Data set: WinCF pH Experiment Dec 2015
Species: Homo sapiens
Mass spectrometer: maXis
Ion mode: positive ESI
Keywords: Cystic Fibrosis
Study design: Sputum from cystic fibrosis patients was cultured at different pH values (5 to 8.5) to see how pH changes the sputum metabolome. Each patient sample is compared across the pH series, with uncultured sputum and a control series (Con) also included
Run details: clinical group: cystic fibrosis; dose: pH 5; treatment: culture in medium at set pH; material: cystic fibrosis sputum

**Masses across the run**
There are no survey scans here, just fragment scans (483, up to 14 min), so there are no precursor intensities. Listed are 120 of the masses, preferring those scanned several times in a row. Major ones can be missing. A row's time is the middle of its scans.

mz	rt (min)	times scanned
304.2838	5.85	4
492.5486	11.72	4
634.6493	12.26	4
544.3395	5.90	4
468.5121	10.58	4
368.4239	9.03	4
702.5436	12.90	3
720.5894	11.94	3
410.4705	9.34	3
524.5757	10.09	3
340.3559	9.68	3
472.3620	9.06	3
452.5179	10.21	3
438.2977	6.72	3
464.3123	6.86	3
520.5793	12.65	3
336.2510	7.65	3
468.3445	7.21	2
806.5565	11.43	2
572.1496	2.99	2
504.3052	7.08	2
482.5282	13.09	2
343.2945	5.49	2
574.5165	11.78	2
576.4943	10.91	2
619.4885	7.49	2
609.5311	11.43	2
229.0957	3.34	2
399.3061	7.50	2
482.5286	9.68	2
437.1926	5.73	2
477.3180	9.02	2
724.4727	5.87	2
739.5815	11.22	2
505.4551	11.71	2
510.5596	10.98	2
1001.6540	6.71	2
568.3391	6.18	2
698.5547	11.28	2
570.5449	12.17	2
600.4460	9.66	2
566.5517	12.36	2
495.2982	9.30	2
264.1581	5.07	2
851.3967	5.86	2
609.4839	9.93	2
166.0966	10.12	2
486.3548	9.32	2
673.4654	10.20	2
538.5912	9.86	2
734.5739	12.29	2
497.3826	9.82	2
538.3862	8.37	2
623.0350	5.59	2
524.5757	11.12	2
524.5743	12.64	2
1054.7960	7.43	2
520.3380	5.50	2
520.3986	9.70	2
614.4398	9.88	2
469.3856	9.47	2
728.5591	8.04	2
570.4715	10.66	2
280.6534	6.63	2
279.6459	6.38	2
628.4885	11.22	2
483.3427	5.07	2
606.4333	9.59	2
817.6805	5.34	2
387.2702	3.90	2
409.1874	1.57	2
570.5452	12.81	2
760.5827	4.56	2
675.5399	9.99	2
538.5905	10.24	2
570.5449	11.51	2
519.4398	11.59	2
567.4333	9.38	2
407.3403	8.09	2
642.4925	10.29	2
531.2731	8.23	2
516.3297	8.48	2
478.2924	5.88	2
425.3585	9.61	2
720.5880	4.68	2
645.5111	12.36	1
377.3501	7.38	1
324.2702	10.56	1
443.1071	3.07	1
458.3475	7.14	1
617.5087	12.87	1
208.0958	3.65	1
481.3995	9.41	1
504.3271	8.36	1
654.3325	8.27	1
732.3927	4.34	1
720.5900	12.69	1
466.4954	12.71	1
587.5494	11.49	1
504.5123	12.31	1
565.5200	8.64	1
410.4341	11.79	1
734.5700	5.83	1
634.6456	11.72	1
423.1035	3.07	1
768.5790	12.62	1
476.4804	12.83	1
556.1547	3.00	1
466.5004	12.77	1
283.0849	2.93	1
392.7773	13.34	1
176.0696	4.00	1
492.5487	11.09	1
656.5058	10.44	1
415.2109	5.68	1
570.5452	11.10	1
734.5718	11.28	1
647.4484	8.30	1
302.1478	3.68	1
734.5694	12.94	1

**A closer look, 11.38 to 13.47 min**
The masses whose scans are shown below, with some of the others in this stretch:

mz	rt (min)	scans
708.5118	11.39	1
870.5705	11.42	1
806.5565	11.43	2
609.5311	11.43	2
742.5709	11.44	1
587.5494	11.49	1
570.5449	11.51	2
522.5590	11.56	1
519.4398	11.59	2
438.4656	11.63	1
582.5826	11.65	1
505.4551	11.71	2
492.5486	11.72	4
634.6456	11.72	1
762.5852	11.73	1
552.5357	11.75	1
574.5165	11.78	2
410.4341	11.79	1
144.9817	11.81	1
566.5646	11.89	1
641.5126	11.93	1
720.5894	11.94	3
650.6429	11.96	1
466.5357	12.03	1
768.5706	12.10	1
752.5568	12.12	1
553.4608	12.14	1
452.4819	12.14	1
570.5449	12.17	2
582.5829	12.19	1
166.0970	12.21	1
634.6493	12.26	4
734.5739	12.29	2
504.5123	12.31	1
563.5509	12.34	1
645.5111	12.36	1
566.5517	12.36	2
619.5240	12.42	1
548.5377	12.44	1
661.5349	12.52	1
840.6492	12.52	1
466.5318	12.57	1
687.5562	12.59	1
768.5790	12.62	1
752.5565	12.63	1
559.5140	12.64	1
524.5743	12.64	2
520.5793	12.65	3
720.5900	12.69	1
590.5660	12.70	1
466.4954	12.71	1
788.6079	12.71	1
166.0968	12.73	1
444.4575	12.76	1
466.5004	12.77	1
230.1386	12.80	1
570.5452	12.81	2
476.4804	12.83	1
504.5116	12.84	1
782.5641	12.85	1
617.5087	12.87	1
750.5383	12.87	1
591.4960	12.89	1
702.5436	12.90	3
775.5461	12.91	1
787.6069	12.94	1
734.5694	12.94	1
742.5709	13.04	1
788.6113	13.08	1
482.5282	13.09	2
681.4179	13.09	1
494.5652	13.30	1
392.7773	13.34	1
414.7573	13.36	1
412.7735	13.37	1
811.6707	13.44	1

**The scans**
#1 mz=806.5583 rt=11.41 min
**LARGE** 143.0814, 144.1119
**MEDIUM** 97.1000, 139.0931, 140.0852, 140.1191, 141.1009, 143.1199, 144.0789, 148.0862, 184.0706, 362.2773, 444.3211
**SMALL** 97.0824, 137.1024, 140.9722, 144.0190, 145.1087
By mass alone: 144.1119 C6H14N3O+, 97.1000 C7H13+. Formula: undetermined. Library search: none.

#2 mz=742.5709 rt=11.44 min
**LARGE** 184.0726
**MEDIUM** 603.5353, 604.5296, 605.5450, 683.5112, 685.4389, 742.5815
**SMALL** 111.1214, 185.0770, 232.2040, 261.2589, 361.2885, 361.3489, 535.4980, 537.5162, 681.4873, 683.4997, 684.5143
C42H81NO7P+; most likely C42H80NO7P as [M+H]+. No structure assigned. Confidence 0.85. Likely class: Glycerophospholipids.
Fragment ions: 683.4997 C39H72O7P+; 605.5450 C39H73O4+; 604.5296 C38H70NO4+; 603.5353 C39H71O4+; 361.2885 C27H37+; 232.2040 C16H26N+; 184.0726 C5H15NO4P+

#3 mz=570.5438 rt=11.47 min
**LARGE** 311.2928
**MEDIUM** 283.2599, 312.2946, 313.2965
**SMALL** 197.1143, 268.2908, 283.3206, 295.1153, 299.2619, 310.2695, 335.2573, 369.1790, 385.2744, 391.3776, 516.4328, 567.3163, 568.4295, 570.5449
Ranked ion formulas (unconfirmed): C35H72NO4+, score 0.35. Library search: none.

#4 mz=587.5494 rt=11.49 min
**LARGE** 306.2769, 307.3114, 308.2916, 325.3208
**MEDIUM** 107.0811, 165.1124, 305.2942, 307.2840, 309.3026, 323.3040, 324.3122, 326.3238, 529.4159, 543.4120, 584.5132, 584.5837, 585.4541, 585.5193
C38H71N2O2+; most likely C38H70N2O2 as [M+H]+. No structure assigned. Confidence 0.79. Likely class: Fatty Acyls.
Possible structures for C38H70N2O2 [M+H]+ (probability): CCCCCC=CCC=CCCCCCCCC(=O)NCCNC(=O)CCCCCCCC=CCCCCCCCC: 0.37; N-[2-[[(Z)-octadec-9-enoyl]amino]ethenyl]octadec-9-enamide, CCCCCCCCC=CCCCCCCCC(=O)NC=CNC(=O)CCCCCCCC=CCCCCCCCC: 0.03; other: 0.60
Fragment ions: 325.3208 C20H41N2O+; 323.3040 C20H39N2O+; 308.2916 C20H38NO+; 307.3114 C20H39N2+; 306.2769 C20H36NO+; 305.2942 C20H37N2+; 107.0811 C3H11N2O2+

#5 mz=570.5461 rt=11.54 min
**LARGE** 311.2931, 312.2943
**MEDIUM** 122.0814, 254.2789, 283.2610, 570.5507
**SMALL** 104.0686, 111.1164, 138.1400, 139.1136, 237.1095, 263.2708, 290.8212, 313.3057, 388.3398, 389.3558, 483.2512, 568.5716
By mass alone: 122.0814 C4H12NO3+, 111.1164 C8H15+. Formula: undetermined. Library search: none.

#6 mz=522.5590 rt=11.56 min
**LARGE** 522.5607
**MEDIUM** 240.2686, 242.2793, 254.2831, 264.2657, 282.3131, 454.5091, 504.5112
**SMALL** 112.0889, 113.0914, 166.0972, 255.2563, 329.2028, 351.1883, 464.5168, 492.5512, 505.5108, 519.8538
Neutral losses: CH2O to 492.5512. Ranked ion formulas (unconfirmed): C35H72NO+, score 0.56. If right, neutral C35H71NO, [M+H]+. Assuming C35H72NO+: peaks explained: 492.5512 C34H70N+, 464.5168 C32H66N+, 282.3131 C19H40N+, 264.2657 C18H34N+, 254.2831 C17H36N+, 240.2686 C16H34N+. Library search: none.

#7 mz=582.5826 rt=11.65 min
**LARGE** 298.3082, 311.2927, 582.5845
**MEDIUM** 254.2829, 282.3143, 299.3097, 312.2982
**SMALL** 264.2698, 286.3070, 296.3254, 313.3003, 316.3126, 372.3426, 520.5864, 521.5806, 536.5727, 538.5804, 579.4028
Ranked ion formulas (unconfirmed): C37H76NO3+, score 0.40. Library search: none.

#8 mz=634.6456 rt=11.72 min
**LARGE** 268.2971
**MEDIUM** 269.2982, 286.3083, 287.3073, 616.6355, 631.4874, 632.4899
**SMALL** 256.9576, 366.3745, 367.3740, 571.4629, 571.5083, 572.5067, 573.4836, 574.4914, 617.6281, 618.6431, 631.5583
Composition C42H84NO2+; not identified further. Confidence 0.99.
Fragment ions: 616.6355 C42H82NO+; 286.3083 C18H40NO+; 268.2971 C18H38N+

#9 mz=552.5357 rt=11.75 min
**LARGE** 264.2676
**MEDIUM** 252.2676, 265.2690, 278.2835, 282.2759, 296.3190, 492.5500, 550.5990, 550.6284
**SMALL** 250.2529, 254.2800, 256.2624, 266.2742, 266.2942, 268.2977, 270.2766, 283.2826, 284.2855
C35H70NO3+; most likely C35H69NO3 as [M+H]+. No structure assigned. A better scan would help confirm this. Confidence 0.70.
Fragment ions: 278.2835 C19H36N+; 270.2766 C17H36NO+; 268.2977 C18H38N+; 264.2676 C18H34N+; 256.2624 C16H34NO+; 252.2676 C17H34N+; 250.2529 C17H32N+

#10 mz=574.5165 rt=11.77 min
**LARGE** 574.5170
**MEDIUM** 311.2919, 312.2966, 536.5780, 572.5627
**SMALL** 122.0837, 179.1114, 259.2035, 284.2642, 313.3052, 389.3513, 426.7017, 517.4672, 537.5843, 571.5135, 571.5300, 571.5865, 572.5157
Appears at about the same time as scan 9, and together they fit one molecule, C35H69NO3, as [M+H]+ there and [M+Na]+ here. So this ion is probably C35H69NNaO3+.

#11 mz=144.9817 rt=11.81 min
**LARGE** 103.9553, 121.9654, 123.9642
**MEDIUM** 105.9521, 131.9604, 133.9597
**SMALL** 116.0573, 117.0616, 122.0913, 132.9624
Likely inorganic or metal-containing ion. Confidence 0.80.

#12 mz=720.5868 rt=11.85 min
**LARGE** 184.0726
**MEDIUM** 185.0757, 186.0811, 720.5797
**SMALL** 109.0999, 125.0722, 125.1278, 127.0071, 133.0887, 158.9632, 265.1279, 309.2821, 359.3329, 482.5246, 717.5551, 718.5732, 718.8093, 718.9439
[M+H]+ of PC O-32:0, C40H82NO7P (rule-based lipid annotation).
Fragment ions: 720.5797 C40H83NO7P+ (precursor); 482.5246 C32H68NO+; 184.0726 C5H15NO4P+; 109.0999 C8H13+

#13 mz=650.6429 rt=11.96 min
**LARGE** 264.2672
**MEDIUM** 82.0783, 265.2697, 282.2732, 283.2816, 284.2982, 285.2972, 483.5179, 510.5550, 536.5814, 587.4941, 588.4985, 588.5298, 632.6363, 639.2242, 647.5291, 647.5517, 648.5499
C42H84NO3+; most likely C42H83NO3 as [M+H]+. No structure assigned. Some main peaks are unassigned, so the spectrum may be mixed.

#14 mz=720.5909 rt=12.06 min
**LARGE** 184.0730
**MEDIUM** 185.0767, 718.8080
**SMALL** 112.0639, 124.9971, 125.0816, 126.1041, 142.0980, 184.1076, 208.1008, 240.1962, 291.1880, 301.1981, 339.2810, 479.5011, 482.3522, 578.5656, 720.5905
A weak lead: PC O-32:0, C40H82NO7P, [M+H]+. Confidence 0.58.
Fragment ions: 720.5905 C40H83NO7P+ (precursor); 240.1962 C14H26NO2+; 184.0730 C5H15NO4P+

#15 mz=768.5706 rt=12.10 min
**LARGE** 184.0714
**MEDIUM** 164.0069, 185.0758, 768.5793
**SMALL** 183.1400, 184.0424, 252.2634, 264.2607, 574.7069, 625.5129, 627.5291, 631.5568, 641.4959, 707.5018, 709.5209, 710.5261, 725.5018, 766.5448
Tentative composition C40H83NO10P+. Confidence 0.83.
Fragment ions: 768.5793 C40H83NO10P+ (precursor); 710.5261 C37H77NO9P+; 625.5129 C34H74O7P+; 184.0714 C5H15NO4P+

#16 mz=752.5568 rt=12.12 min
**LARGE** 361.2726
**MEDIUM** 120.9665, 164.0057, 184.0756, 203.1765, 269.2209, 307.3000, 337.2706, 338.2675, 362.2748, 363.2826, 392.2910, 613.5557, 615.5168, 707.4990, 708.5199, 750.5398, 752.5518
Tentative composition C43H79NO7P+. Confidence 0.89. Likely class: Glycerophospholipids.
Fragment ions: 752.5518 C43H79NO7P+ (precursor); 707.4990 C41H72O7P+; 613.5557 C41H73O3+; 361.2726 C23H37O3+; 338.2675 C20H36NO3+; 337.2706 C21H37O3+; 307.3000 C21H39O+; 184.0756 C12H10NO+

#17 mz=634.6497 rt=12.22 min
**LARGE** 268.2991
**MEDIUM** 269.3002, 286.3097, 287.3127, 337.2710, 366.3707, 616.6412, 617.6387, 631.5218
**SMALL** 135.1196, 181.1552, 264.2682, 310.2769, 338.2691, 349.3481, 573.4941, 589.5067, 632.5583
Tentative composition C42H84NO2+. Confidence 0.58.
Fragment ions: 616.6412 C42H82NO+; 366.3707 C24H48NO+; 286.3097 C18H40NO+; 268.2991 C18H38N+; 264.2682 C18H34N+

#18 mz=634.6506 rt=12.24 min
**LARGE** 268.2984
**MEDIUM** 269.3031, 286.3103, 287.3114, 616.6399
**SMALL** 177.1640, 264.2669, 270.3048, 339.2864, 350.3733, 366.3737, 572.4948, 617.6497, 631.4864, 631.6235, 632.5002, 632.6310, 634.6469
Tentative composition C42H84NO2+. A better scan would help confirm this. Confidence 0.71.
Fragment ions: 634.6469 C42H84NO2+ (precursor); 616.6399 C42H82NO+; 366.3737 C24H48NO+; 286.3103 C18H40NO+; 268.2984 C18H38N+; 264.2669 C18H34N+; 177.1640 C13H21+

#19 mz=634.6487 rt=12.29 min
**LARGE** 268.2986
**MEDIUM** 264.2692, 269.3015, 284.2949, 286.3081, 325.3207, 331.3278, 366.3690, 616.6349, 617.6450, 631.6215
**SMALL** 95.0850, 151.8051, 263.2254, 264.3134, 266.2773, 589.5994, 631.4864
Tentative composition C42H84NO2+. Confidence 0.74.
Fragment ions: 616.6349 C42H82NO+; 366.3690 C24H48NO+; 286.3081 C18H40NO+; 284.2949 C18H38NO+; 268.2986 C18H38N+; 264.2692 C18H34N+; 95.0850 C7H11+

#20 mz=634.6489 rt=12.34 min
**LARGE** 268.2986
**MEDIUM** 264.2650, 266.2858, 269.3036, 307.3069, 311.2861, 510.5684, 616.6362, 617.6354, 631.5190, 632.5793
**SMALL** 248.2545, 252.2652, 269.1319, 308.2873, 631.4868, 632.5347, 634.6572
Tentative composition C42H84NO2+.

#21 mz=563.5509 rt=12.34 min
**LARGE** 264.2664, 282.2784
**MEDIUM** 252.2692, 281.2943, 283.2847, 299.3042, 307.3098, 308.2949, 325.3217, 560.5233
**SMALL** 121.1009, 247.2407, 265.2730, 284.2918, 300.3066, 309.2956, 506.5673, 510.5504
Tentative composition C36H71N2O2+. Confidence 0.58.
Fragment ions: 325.3217 C20H41N2O+; 308.2949 C20H38NO+; 307.3098 C20H39N2+; 299.3042 C18H39N2O+; 284.2918 C18H38NO+; 282.2784 C18H36NO+; 281.2943 C18H37N2+; 264.2664 C18H34N+; 252.2692 C17H34N+; 247.2407 C18H31+; 121.1009 C9H13+

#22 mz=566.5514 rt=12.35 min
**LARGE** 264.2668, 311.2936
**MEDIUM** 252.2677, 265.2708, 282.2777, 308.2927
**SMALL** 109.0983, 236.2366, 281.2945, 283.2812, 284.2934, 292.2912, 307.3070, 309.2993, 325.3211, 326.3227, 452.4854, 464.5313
A weak lead: Cer 36:1;O2, C36H71NO3, [M+H]+. Confidence 0.60.
Fragment ions: 311.2936 C20H39O2+; 308.2927 C20H38NO+; 284.2934 C18H38NO+; 282.2777 C18H36NO+; 264.2668 C18H34N+; 252.2677 C17H34N+; 236.2366 C16H30N+

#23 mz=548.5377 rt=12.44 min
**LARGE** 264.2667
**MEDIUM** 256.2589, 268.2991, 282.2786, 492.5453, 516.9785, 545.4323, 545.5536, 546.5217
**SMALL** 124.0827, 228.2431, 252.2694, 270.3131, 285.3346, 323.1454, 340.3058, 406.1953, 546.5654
Level 3: Cer 18:1;O2/18:0 | C36H71NO3 | [M+H-H2O]+.
Fragment ions: 492.5453 C34H70N+; 282.2786 C18H36NO+; 270.3131 C18H40N+; 268.2991 C18H38N+; 264.2667 C18H34N+; 252.2694 C17H34N+

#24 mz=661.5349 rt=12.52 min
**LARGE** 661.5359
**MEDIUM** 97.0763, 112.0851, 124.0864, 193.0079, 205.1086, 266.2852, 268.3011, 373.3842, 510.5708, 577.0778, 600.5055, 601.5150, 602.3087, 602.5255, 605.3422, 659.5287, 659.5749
Neutral losses: C2H4O2 to 601.5150. By mass alone: 97.0763 C5H9N2+. Formula: undetermined. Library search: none.

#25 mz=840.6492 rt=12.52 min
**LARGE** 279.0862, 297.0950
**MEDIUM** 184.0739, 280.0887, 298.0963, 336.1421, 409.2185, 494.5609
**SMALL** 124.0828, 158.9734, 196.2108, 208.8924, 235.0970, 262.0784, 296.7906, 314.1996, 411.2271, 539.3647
Formula: undetermined. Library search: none.

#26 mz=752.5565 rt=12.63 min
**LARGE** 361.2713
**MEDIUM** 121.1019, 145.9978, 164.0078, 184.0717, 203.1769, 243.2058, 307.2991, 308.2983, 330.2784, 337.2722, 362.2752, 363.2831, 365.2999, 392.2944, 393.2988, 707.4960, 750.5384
Composition C43H79NO7P+; not identified further. Confidence 0.98. Likely class: Glycerophospholipids.
Fragment ions: 707.4960 C41H72O7P+; 392.2944 C27H38NO+; 361.2713 C23H37O3+; 337.2722 C21H37O3+; 330.2784 C22H36NO+; 307.2991 C21H39O+; 184.0717 C5H15NO4P+; 121.1019 C9H13+

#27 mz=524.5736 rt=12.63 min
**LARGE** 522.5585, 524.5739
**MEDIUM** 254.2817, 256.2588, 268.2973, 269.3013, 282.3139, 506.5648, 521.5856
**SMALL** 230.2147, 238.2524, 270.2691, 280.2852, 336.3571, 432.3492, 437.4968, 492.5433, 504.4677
Tentative composition C35H74NO+.

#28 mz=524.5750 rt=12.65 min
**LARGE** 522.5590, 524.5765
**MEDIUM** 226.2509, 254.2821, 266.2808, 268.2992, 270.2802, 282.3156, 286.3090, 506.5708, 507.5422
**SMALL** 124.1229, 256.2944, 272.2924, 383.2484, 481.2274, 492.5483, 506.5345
Tentative composition C35H74NO+.

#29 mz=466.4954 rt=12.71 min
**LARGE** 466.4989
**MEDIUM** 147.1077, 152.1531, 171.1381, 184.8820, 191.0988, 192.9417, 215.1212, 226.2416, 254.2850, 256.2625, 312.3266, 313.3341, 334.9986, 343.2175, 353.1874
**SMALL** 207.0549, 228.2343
Tentative composition C31H64NO+.

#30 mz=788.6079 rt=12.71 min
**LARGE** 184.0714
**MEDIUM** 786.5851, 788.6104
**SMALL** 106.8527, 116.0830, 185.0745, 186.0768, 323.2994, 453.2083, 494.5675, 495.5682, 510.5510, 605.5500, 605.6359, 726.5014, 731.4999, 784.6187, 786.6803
C44H87NO8P+; most likely C44H86NO8P as [M+H]+. No structure assigned. Confidence 0.81.
Fragment ions: 788.6104 C44H87NO8P+ (precursor); 605.5500 C39H73O4+; 494.5675 C34H72N+; 184.0714 C5H15NO4P+

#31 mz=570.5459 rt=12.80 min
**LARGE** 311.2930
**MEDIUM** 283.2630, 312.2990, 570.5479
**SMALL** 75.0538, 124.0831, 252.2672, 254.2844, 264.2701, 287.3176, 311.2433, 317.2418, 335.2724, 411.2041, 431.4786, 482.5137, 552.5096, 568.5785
Ranked ion formulas (unconfirmed): C35H72NO4+, score 0.42. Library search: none.

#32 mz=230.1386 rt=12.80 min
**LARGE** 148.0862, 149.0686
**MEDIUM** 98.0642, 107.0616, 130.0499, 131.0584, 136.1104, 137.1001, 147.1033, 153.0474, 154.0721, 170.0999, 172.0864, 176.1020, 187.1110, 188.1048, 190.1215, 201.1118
Tentative composition C12H16N5+. This spectrum alone may not be enough to confirm it. Confidence 0.62.
Fragment ions: 201.1118 C11H13N4+; 190.1215 C10H14N4+•; 188.1048 C10H12N4+•; 187.1110 C11H13N3+•; 172.0864 C10H10N3+; 149.0686 C6H7N5+•; 148.0862 C8H10N3+; 147.1033 C10H13N+•; 136.1104 C9H14N+

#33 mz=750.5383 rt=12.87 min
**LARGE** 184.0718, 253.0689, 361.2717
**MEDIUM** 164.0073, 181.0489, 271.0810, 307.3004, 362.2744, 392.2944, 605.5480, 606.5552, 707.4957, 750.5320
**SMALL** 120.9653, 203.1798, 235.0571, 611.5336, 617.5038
Tentative composition C43H77NO7P+. Confidence 0.75. Likely class: Glycerophospholipids.
Fragment ions: 750.5320 C43H77NO7P+ (precursor); 707.4957 C41H72O7P+; 617.5038 C39H70O3P+; 605.5480 C39H73O4+; 392.2944 C27H38NO+; 361.2717 C23H37O3+; 307.3004 C21H39O+; 203.1798 C15H23+; 184.0718 C5H15NO4P+; 181.0489 C9H9O4+

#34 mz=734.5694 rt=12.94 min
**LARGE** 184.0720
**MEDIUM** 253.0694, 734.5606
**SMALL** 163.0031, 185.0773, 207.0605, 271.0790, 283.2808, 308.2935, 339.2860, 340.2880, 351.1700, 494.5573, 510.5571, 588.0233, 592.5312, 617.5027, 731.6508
Lipid: PC 32:0 (C40H80NO8P, [M+H]+).
Fragment ions: 734.5606 C40H81NO8P+ (precursor); 617.5027 C39H70O3P+; 510.5571 C34H72NO+; 351.1700 C19H28O4P+; 339.2860 C21H39O3+; 308.2935 C20H38NO+; 184.0720 C5H15NO4P+

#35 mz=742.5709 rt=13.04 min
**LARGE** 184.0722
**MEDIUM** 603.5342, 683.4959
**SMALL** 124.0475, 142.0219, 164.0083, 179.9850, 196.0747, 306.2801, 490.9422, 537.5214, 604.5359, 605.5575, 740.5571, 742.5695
C42H81NO7P+; most likely C42H80NO7P as [M+H]+. No structure assigned. Confidence 0.82. Likely class: Glycerophospholipids.
Fragment ions: 742.5695 C42H81NO7P+ (precursor); 683.4959 C39H72O7P+; 605.5575 C36H78O4P+; 603.5342 C39H71O4+; 306.2801 C20H36NO+; 184.0722 C5H15NO4P+

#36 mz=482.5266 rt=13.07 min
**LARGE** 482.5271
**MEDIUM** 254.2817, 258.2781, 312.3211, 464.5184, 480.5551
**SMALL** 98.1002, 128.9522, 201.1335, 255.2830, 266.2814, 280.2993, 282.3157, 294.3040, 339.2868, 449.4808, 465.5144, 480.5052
Neutral losses: H2O to 464.5184. Formula: undetermined. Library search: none.

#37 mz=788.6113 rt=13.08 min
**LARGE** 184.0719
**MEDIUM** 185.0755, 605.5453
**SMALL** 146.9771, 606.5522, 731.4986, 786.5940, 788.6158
C44H87NO8P+; most likely C44H86NO8P as [M+H]+. No structure assigned. Confidence 0.92. Likely class: Glycerophospholipids.
Fragment ions: 788.6158 C44H87NO8P+ (precursor); 605.5453 C39H73O4+; 184.0719 C5H15NO4P+

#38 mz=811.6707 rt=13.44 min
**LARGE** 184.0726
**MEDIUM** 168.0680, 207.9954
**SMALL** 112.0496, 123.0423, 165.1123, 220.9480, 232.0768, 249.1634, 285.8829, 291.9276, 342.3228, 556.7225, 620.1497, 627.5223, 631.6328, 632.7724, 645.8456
By mass alone: 112.0496 C4H6N3O+. Formula: undetermined. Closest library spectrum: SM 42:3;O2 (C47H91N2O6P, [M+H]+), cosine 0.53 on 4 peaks; too weak to name it.

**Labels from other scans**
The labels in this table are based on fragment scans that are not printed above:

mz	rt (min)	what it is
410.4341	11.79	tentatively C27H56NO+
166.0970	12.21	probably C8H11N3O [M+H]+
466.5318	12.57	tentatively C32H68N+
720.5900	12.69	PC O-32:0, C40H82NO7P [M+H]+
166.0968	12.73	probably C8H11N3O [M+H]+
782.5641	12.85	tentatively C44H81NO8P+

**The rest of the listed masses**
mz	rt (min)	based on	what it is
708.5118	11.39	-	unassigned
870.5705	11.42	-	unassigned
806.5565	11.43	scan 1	unassigned
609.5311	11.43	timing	probably [M+Na]+ of the molecule that gives 587.5494 (C38H70N2O2)
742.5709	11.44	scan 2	probably C42H80NO7P [M+H]+
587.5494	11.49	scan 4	probably C38H70N2O2 [M+H]+
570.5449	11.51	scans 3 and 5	unassigned
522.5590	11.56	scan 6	unassigned
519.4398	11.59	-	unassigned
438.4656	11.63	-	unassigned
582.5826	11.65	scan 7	unassigned
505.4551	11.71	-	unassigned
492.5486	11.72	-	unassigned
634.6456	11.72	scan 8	C42H84NO2+
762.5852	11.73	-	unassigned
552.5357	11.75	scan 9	probably C35H69NO3 [M+H]+
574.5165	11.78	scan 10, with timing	probably [M+Na]+ of the molecule that gives 552.5357 (C35H69NO3)
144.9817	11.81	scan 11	probably an inorganic or metal-containing ion
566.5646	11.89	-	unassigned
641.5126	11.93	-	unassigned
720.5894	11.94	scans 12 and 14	PC O-32:0, C40H82NO7P [M+H]+
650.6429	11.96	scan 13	probably C42H83NO3 [M+H]+ (the spectrum may be mixed)
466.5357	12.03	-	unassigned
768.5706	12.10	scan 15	tentatively C40H83NO10P+
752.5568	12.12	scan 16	tentatively C43H79NO7P+
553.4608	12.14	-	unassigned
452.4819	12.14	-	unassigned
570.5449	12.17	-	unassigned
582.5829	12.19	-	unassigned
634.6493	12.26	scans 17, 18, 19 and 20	tentatively C42H84NO2+
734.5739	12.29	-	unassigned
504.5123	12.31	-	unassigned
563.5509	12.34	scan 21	tentatively C36H71N2O2+
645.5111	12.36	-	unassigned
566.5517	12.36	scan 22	tentatively Cer 36:1;O2, C36H71NO3 [M+H]+
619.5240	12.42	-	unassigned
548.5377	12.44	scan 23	Cer 18:1;O2/18:0, C36H71NO3 [M+H-H2O]+
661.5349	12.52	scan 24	unassigned
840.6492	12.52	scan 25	unassigned
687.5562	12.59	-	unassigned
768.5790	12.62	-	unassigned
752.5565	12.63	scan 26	C43H79NO7P+
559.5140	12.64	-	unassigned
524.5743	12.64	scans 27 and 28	tentatively C35H74NO+
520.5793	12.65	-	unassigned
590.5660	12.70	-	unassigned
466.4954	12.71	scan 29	tentatively C31H64NO+
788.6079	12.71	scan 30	probably C44H86NO8P [M+H]+
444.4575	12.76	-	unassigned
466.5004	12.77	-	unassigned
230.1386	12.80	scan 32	tentatively C12H16N5+
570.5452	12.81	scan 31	unassigned
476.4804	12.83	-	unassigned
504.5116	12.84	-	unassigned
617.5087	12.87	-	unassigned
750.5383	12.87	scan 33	tentatively C43H77NO7P+
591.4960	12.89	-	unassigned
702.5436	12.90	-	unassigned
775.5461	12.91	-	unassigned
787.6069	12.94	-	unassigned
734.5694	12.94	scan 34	PC 32:0, C40H80NO8P [M+H]+
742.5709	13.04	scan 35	probably C42H80NO7P [M+H]+
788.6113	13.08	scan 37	probably C44H86NO8P [M+H]+
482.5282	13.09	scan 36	unassigned
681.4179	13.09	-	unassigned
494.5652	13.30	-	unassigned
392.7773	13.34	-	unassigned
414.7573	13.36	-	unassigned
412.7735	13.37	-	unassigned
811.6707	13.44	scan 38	unassigned

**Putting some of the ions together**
- At 11.49 min, 2 masses probably come from one molecule, C38H70N2O2: 587.5494 [M+H]+ and 609.5311 [M+Na]+.
- At 11.75 min, 2 masses probably come from one molecule, C35H69NO3: 552.5357 [M+H]+ and 574.5165 [M+Na]+.